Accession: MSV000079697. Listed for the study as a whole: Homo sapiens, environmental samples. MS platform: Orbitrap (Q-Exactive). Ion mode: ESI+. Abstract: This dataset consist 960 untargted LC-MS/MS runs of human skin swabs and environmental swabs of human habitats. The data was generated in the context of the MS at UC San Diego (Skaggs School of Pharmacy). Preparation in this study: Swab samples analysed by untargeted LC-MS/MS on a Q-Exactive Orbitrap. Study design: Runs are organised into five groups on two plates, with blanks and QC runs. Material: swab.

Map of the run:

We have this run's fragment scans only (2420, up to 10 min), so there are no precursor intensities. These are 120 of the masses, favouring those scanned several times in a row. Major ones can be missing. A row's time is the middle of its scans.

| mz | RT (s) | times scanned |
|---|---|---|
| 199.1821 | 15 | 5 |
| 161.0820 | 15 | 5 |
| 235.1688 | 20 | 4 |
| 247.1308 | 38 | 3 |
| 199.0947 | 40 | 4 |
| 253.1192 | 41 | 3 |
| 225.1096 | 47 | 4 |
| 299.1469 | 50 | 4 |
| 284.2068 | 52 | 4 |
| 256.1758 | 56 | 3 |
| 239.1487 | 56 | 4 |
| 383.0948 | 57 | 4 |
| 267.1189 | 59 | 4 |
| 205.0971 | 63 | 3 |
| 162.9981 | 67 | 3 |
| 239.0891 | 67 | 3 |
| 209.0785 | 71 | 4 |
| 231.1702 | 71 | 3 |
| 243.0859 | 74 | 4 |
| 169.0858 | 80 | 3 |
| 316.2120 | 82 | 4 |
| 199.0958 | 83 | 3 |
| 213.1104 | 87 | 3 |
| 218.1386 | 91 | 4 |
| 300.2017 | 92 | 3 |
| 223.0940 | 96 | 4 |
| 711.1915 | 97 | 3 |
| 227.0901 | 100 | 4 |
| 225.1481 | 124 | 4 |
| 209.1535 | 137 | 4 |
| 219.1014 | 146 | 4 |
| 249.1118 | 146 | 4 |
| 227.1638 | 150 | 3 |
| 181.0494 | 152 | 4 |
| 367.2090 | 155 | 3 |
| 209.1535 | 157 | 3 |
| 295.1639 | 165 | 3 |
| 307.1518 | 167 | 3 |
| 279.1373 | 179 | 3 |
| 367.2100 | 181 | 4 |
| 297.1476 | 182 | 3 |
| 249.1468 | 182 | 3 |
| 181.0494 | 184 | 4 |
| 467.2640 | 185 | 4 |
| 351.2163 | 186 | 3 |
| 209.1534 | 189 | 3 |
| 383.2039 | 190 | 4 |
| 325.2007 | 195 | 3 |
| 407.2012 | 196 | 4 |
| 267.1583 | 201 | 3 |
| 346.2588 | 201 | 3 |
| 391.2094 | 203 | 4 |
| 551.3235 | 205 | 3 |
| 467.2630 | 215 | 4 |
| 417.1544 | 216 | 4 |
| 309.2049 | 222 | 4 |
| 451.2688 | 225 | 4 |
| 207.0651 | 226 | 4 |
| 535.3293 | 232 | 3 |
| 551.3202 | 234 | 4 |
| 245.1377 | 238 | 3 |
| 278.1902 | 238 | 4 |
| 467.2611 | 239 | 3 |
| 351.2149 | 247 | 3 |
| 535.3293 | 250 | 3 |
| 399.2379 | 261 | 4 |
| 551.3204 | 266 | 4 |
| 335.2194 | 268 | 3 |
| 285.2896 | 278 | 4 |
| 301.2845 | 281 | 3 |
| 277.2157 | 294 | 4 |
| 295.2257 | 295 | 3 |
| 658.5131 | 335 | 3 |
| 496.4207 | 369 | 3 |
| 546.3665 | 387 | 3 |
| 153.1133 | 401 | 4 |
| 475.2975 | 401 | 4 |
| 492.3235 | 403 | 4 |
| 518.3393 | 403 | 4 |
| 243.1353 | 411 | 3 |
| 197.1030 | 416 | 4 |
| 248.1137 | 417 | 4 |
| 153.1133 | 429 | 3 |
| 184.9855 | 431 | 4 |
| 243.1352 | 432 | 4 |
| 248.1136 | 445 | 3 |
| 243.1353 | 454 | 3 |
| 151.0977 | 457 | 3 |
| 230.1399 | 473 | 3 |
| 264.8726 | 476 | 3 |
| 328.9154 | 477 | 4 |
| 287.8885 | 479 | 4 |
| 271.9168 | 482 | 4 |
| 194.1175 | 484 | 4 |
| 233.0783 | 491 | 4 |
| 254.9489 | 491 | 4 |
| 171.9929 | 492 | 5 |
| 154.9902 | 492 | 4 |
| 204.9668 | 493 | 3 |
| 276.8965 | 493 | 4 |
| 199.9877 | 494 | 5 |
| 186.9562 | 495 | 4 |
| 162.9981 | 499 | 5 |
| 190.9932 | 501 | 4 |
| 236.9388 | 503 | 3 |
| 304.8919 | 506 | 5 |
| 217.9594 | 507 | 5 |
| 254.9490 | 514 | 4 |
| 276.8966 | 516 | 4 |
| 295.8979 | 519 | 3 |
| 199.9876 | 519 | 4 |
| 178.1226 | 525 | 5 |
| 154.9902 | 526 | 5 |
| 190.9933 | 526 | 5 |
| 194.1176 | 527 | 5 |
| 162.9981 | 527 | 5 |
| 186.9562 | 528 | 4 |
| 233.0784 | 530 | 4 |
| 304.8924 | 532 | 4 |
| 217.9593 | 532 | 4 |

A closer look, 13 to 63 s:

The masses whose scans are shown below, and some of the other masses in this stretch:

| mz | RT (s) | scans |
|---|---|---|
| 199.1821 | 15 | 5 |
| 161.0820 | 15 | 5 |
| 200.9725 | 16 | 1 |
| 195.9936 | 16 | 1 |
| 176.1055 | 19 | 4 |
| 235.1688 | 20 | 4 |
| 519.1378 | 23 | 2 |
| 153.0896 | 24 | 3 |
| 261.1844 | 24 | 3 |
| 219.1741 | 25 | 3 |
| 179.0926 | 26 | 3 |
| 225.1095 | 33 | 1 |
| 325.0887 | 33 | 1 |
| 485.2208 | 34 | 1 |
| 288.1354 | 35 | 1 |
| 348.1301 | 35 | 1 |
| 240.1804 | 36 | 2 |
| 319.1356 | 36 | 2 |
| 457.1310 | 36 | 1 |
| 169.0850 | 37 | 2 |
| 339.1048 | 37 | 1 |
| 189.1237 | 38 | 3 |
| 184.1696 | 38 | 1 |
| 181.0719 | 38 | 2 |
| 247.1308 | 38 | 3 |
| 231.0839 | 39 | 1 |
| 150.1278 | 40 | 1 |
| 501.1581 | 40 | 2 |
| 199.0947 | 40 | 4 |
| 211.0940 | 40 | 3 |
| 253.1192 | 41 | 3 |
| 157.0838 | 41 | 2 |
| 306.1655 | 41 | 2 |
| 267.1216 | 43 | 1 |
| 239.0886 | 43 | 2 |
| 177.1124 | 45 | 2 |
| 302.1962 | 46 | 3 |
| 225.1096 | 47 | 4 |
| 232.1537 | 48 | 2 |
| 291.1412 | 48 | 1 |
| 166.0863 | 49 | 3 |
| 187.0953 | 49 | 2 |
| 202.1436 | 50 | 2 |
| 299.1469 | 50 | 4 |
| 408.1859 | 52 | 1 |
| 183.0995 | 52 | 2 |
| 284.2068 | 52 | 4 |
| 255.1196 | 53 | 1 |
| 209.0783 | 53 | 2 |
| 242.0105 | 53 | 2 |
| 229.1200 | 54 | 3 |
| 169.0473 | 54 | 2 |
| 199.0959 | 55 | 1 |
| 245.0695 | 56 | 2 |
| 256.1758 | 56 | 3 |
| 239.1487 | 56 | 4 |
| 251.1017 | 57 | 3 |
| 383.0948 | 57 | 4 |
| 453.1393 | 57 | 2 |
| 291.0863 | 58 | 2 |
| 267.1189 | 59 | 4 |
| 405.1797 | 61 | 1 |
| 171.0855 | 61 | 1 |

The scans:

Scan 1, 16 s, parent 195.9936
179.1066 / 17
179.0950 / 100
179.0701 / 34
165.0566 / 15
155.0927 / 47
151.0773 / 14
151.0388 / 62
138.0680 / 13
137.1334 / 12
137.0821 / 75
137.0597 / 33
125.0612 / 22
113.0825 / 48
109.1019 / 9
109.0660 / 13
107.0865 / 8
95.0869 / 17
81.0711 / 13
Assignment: Not annotated.

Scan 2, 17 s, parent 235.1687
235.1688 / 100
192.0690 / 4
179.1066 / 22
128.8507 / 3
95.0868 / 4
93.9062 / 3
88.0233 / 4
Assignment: Tentatively 3,5-Ditert-butyl-4-hydroxybenzaldehyde, CC(C)(C)c1cc(C=O)cc(C(C)(C)C)c1O (C15H22O2, [M+H]+).
Ranked candidates for C15H22O2 [M+H]+:
  3,5-Ditert-butyl-4-hydroxybenzaldehyde, CC(C)(C)c1cc(C=O)cc(C(C)(C)C)c1O, p=0.63
  something else, p=0.37
Peaks:
  179.1066 = C11H15O2+ (loss of C4H8)
  235.1688 = C15H23O2+ (precursor)

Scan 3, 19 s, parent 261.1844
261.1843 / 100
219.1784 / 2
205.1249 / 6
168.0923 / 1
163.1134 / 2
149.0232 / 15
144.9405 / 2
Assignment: Best ion formula, uncertain: C17H25O2+. A better scan would help confirm this.

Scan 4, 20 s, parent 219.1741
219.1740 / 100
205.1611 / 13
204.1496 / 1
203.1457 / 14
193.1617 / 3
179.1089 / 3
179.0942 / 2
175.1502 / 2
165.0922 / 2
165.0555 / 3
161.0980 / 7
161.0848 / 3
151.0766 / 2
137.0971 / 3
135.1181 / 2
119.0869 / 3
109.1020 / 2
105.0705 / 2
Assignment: Best ion formula, uncertain: C15H23O+.

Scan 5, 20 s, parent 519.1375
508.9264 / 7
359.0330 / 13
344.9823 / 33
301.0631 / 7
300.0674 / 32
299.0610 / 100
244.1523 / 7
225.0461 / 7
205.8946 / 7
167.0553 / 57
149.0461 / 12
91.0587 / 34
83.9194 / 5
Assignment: Reads as siloxane background ion.

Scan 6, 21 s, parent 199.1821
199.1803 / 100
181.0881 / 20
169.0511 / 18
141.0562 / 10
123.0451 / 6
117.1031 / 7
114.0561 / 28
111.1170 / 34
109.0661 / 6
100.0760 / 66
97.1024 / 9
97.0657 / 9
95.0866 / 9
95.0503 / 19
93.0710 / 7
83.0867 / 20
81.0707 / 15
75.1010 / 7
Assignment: Reads as inorganic or metal-containing ion. A better scan would help confirm this.

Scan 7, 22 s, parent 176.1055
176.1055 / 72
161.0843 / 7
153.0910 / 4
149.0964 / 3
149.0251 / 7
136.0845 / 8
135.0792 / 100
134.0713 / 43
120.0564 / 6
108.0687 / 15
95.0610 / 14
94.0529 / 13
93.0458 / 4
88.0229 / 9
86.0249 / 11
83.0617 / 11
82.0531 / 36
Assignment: Small ions: 134.0713 C7H8N3+.

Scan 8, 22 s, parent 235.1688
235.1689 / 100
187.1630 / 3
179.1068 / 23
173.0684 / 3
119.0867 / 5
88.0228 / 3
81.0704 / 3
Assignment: Ion C15H23O2+, likely [M+H]+ of C15H22O2; structure open.
Ranked candidates for C15H22O2 [M+H]+:
  2,2,4,4,5,7-hexamethyl-3H-chromen-6-ol, Cc1cc2c(c(C)c1O)C(C)(C)CC(C)(C)O2, p=0.19
  something else, p=0.81
Peaks:
  81.0704 = C6H9+ (loss of C9H14O2)
  179.1068 = C11H15O2+ (loss of C4H8)
  235.1689 = C15H23O2+ (precursor)

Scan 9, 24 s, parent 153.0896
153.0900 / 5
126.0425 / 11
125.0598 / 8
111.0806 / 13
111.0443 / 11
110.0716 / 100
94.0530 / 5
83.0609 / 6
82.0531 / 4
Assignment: Ion C9H13O2+, likely [M+H]+ of C9H12O2; structure open.

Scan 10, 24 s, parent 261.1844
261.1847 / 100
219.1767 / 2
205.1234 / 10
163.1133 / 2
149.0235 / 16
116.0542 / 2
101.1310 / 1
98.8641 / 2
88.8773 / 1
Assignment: Best ion formula, uncertain: C17H25O2+. A better scan would help confirm this.

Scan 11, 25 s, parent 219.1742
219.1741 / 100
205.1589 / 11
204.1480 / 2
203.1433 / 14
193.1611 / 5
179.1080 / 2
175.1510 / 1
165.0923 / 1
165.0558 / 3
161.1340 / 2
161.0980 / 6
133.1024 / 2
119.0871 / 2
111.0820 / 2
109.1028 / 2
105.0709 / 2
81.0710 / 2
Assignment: Best ion formula, uncertain: C15H23O+.

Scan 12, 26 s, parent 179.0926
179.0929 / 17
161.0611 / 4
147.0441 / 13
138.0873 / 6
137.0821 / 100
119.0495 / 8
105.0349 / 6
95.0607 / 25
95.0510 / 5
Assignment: Best ion formula, uncertain: C8H11N4O+.
Peaks:
  95.0607 = C5H7N2+ (loss of C3H4N2O)
  137.0821 = C6H9N4+ (loss of C2H2O)
  179.0929 = C8H11N4O+ (precursor)

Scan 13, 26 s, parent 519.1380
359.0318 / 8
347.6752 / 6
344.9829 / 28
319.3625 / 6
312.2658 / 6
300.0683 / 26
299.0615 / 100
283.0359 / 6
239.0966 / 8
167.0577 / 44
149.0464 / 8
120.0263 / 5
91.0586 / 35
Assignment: Reads as siloxane background ion.

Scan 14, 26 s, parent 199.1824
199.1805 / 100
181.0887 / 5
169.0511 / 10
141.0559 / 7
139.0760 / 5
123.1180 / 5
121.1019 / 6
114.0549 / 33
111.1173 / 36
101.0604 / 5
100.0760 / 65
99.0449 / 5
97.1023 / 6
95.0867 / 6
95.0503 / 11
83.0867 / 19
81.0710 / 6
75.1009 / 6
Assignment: Small ions: 111.1173 C8H15+, 100.0760 C5H10NO+.

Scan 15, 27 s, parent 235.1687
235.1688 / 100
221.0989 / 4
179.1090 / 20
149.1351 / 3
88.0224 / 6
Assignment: Composition C15H23O2+; not identified further. A better scan would help confirm this.

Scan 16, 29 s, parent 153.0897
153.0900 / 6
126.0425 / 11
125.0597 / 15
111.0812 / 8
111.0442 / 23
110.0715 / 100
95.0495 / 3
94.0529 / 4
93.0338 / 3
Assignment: Ion C9H13O2+, likely [M+H]+ of C9H12O2; structure open.

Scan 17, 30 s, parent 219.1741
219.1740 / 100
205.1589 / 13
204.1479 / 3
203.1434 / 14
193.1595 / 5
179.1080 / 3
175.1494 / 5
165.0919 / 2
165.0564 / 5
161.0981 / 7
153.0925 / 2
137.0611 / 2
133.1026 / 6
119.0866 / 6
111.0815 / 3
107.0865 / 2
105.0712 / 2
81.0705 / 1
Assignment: Best ion formula, uncertain: C15H23O+.

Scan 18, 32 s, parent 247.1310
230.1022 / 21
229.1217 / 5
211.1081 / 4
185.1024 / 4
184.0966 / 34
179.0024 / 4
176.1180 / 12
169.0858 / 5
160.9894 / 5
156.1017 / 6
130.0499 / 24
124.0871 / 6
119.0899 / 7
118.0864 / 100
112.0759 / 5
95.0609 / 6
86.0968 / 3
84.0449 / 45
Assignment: Small ions: 124.0871 C6H10N3+, 95.0609 C5H7N2+, 84.0449 C4H6NO+.

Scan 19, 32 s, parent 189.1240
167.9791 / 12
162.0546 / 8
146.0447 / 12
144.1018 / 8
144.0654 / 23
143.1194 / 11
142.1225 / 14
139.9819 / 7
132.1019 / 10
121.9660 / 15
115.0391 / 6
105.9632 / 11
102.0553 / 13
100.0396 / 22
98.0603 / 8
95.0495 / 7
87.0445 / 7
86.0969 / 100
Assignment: Ion C8H17N2O3+, likely [M+H]+ of C8H16N2O3; structure open. Likely class: Carboxylic acids and derivatives. A better scan would help confirm this.
Ranked candidates for C8H16N2O3 [M+H]+:
  Gly-Leu, CC(C)CC(NC(=O)CN)C(=O)O, p=0.29
  something else, p=0.71
Peaks:
  86.0969 = C5H12N+ (loss of C3H5NO3)
  87.0445 = C4H7O2+ (loss of C4H10N2O)
  95.0495 = C6H7O+
  98.0603 = C5H8NO+ (loss of C3H9NO2)
  100.0396 = C4H6NO2+ (loss of C4H11NO)
  102.0553 = C4H8NO2+ (loss of C4H9NO)
  115.0391 = C5H7O3+ (loss of C3H10N2)
  132.1019 = C6H14NO2+ (loss of C2H3NO)
  144.0654 = C6H10NO3+ (loss of C2H7N)
  144.1018 = C7H14NO2+ (loss of CH3NO)

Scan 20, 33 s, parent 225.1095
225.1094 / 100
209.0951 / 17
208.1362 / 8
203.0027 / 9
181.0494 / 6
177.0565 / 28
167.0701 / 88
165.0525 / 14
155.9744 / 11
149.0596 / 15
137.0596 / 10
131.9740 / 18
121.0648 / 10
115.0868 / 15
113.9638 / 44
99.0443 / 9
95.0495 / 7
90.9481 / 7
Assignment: Best ion formula, uncertain: C10H18NaO4+.

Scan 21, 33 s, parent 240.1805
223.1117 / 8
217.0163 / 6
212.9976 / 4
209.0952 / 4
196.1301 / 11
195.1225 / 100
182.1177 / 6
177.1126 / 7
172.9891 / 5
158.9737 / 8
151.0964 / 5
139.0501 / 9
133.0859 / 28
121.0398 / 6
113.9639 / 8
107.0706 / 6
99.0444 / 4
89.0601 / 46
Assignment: [M+NH4]+ of C10H22O5, probably 3,6,9,12-Tetraoxatetradecan-1-ol, CCOCCOCCOCCOCCO. Likely class: Organooxygen compounds. A better scan would help confirm this.
Ranked candidates for C10H22O5 [M+NH4]+:
  3,6,9,12-Tetraoxatetradecan-1-ol, CCOCCOCCOCCOCCO, p=0.72
  something else, p=0.28
Peaks:
  89.0601 = C4H9O2+
  107.0706 = C4H11O3+ (loss of C6H15NO2)
  151.0964 = C6H15O4+ (loss of C4H11NO)
  177.1126 = C8H17O4+
  195.1225 = C8H19O5+ (loss of C2H7N)

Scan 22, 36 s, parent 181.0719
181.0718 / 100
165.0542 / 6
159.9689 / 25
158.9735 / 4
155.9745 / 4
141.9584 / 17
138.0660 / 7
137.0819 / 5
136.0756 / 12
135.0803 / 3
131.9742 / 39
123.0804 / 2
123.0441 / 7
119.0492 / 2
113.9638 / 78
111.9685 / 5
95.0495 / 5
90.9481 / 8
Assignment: Best ion formula, uncertain: C7H9N4O2+. Much of the strong signal is not assigned to this ion.

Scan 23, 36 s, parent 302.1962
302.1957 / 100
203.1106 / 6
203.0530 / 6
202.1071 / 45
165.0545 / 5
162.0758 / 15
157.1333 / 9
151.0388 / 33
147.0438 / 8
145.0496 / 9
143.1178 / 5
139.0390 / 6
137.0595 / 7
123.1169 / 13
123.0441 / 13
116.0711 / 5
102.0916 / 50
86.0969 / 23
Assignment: Best ion formula, uncertain: C15H28NO5+.
Ranked candidates for C15H27NO5 [M+H]+:
  CC1(C)CC(O)CC(C)(C)N1CCOC(=O)CCC(=O)O, p=0.41
  CC1(C)CC(OC(=O)CCC(=O)O)CC(C)(C)N1CCO, p=0.08
  something else, p=0.51
Peaks:
  86.0969 = C5H12N+
  102.0916 = C5H12NO+
  116.0711 = C5H10NO2+ (loss of C10H18O3)
  123.0441 = C7H7O2+
  123.1169 = C9H15+ (loss of C6H13NO5)
  137.0595 = C8H9O2+
  139.0390 = C7H7O3+
  145.0496 = C6H9O4+ (loss of C9H19NO)
  147.0438 = C9H7O2+
  151.0388 = C8H7O3+
  162.0758 = C6H12NO4+ (loss of C9H16O)
  165.0545 = C9H9O3+
  202.1071 = C9H16NO4+ (loss of C6H12O)
  302.1957 = C15H28NO5+ (precursor)

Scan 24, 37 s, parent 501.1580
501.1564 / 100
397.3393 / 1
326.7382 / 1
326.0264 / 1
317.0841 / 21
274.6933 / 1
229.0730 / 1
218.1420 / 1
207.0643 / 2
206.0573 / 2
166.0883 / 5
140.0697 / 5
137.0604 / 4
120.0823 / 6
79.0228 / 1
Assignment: Small ions: 137.0604 C8H9O2+. Ranked ion formulas (unconfirmed): C25H24F3N4O2S+ 0.18.

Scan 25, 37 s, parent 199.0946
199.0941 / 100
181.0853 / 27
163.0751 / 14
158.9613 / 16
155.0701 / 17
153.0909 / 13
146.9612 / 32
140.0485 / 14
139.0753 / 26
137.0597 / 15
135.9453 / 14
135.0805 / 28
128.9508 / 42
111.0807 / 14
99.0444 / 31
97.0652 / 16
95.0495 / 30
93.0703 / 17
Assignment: Neutral losses: H2O to 181.0853. Small ions: 155.0701 C8H11O3+, 135.0805 C9H11O+.

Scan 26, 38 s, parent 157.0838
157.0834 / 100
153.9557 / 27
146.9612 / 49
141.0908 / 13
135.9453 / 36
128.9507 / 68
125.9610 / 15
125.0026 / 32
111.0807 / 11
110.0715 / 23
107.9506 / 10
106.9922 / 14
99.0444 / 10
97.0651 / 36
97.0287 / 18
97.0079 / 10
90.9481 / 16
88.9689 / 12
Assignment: Best ion formula, uncertain: C6H14NaO3+. This spectrum alone may not be enough to confirm it. Much of the strong signal is not assigned to this ion.

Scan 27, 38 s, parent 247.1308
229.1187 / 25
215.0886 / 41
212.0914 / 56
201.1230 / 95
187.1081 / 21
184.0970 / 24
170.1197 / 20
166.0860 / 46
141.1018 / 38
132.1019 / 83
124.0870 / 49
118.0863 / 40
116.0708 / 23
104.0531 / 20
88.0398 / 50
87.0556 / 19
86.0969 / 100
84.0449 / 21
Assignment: Small ions: 132.1019 C6H14NO2+, 124.0870 C6H10N3+, 118.0863 C5H12NO2+, 116.0708 C5H10NO2+, 88.0398 C3H6NO2+, 87.0556 C3H7N2O+, 86.0969 C5H12N+, 84.0449 C4H6NO+.

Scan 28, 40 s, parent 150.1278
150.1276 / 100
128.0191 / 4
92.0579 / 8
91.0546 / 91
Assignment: Composition C10H16N+; not identified further. Likely class: Benzene and substituted derivatives.
Peaks:
  91.0546 = C7H7+ (loss of C3H9N)
  150.1276 = C10H16N+ (precursor)

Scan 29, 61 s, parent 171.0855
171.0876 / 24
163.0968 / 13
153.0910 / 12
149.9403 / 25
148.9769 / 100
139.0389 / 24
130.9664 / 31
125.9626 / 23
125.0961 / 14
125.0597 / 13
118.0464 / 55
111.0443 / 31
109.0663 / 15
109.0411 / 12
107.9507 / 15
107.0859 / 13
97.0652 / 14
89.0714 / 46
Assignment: Small ions: 125.0961 C8H13O+, 107.0859 C8H11+, 97.0652 C6H9O+, 89.0714 C3H9N2O+.

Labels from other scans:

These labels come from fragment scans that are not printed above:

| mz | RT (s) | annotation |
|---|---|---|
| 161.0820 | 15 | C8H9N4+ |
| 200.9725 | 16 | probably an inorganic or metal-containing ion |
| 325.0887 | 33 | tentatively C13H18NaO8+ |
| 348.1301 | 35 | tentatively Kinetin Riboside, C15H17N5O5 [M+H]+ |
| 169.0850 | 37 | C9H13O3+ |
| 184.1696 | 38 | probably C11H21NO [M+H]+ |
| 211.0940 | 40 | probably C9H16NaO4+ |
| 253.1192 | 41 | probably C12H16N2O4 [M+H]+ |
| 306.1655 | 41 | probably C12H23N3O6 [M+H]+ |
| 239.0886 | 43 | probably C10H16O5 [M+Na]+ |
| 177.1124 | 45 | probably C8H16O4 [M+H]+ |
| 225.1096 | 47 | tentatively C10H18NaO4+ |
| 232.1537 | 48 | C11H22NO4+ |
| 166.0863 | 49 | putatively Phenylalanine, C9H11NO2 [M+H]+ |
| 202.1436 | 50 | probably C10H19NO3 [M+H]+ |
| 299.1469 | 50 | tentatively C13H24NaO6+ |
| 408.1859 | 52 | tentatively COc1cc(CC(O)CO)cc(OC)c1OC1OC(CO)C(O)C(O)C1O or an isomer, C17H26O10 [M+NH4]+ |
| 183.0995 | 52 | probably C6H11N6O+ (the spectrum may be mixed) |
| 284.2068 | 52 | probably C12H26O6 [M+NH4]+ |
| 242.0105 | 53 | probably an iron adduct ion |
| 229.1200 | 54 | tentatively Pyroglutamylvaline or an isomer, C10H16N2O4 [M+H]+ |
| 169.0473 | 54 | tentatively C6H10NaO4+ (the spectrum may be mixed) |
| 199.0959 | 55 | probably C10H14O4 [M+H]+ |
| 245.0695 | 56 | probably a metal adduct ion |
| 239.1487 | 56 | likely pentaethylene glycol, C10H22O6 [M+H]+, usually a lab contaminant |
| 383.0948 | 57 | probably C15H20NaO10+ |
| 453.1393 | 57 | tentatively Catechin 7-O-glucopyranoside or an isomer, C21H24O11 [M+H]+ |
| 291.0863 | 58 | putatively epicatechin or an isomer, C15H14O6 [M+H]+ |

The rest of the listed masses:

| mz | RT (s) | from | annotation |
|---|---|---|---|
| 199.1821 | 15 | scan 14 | not assigned |
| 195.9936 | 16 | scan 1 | not assigned |
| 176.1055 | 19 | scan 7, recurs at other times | not assigned (perhaps background, or a peak's tail) |
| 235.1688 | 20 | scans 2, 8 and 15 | tentatively 3,5-Ditert-butyl-4-hydroxybenzaldehyde, C15H22O2 [M+H]+, usually a lab contaminant |
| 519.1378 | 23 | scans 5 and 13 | probably a siloxane background ion |
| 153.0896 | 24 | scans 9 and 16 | probably C9H12O2 [M+H]+ |
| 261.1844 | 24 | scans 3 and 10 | tentatively C17H25O2+ |
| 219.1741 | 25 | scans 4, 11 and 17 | tentatively C15H23O+ |
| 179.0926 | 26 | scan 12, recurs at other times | tentatively C8H11N4O+ (perhaps background, or a peak's tail) |
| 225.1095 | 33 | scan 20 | tentatively C10H18NaO4+ |
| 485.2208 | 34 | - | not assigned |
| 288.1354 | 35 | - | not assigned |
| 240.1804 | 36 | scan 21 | likely 3,6,9,12-Tetraoxatetradecan-1-ol, C10H22O5 [M+NH4]+, usually a lab contaminant |
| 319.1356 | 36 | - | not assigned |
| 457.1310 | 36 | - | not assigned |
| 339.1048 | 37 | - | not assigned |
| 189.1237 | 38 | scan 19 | probably C8H16N2O3 [M+H]+ |
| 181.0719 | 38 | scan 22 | tentatively C7H9N4O2+ (the spectrum may be mixed) |
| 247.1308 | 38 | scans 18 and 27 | not assigned |
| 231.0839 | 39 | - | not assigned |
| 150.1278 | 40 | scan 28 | C10H16N+ |
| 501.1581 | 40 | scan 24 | not assigned |
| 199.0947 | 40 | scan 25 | not assigned |
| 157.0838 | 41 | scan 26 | tentatively C6H14NaO3+ (the spectrum may be mixed) |
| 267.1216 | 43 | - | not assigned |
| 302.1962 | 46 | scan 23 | tentatively C15H28NO5+ |
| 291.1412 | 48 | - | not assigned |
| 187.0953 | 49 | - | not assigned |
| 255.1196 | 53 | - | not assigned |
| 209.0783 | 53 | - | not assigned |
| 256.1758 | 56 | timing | probably [M+NH4]+ of the molecule that gives 239.1487 (likely pentaethylene glycol), usually a lab contaminant |
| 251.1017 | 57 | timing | probably [M+Na]+ of the molecule that gives 229.1200 (tentatively Pyroglutamylvaline or an isomer) |
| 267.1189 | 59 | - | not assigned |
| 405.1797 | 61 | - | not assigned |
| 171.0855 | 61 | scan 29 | not assigned |

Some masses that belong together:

- At 54 s, 2 masses probably come from one molecule, tentatively Pyroglutamylvaline or an isomer (C10H16N2O4): 229.1200 [M+H]+ and 251.1017 [M+Na]+.
- At 56 s, 2 masses probably come from one molecule, likely pentaethylene glycol (C10H22O6), usually a lab contaminant: 239.1487 [M+H]+ and 256.1758 [M+NH4]+.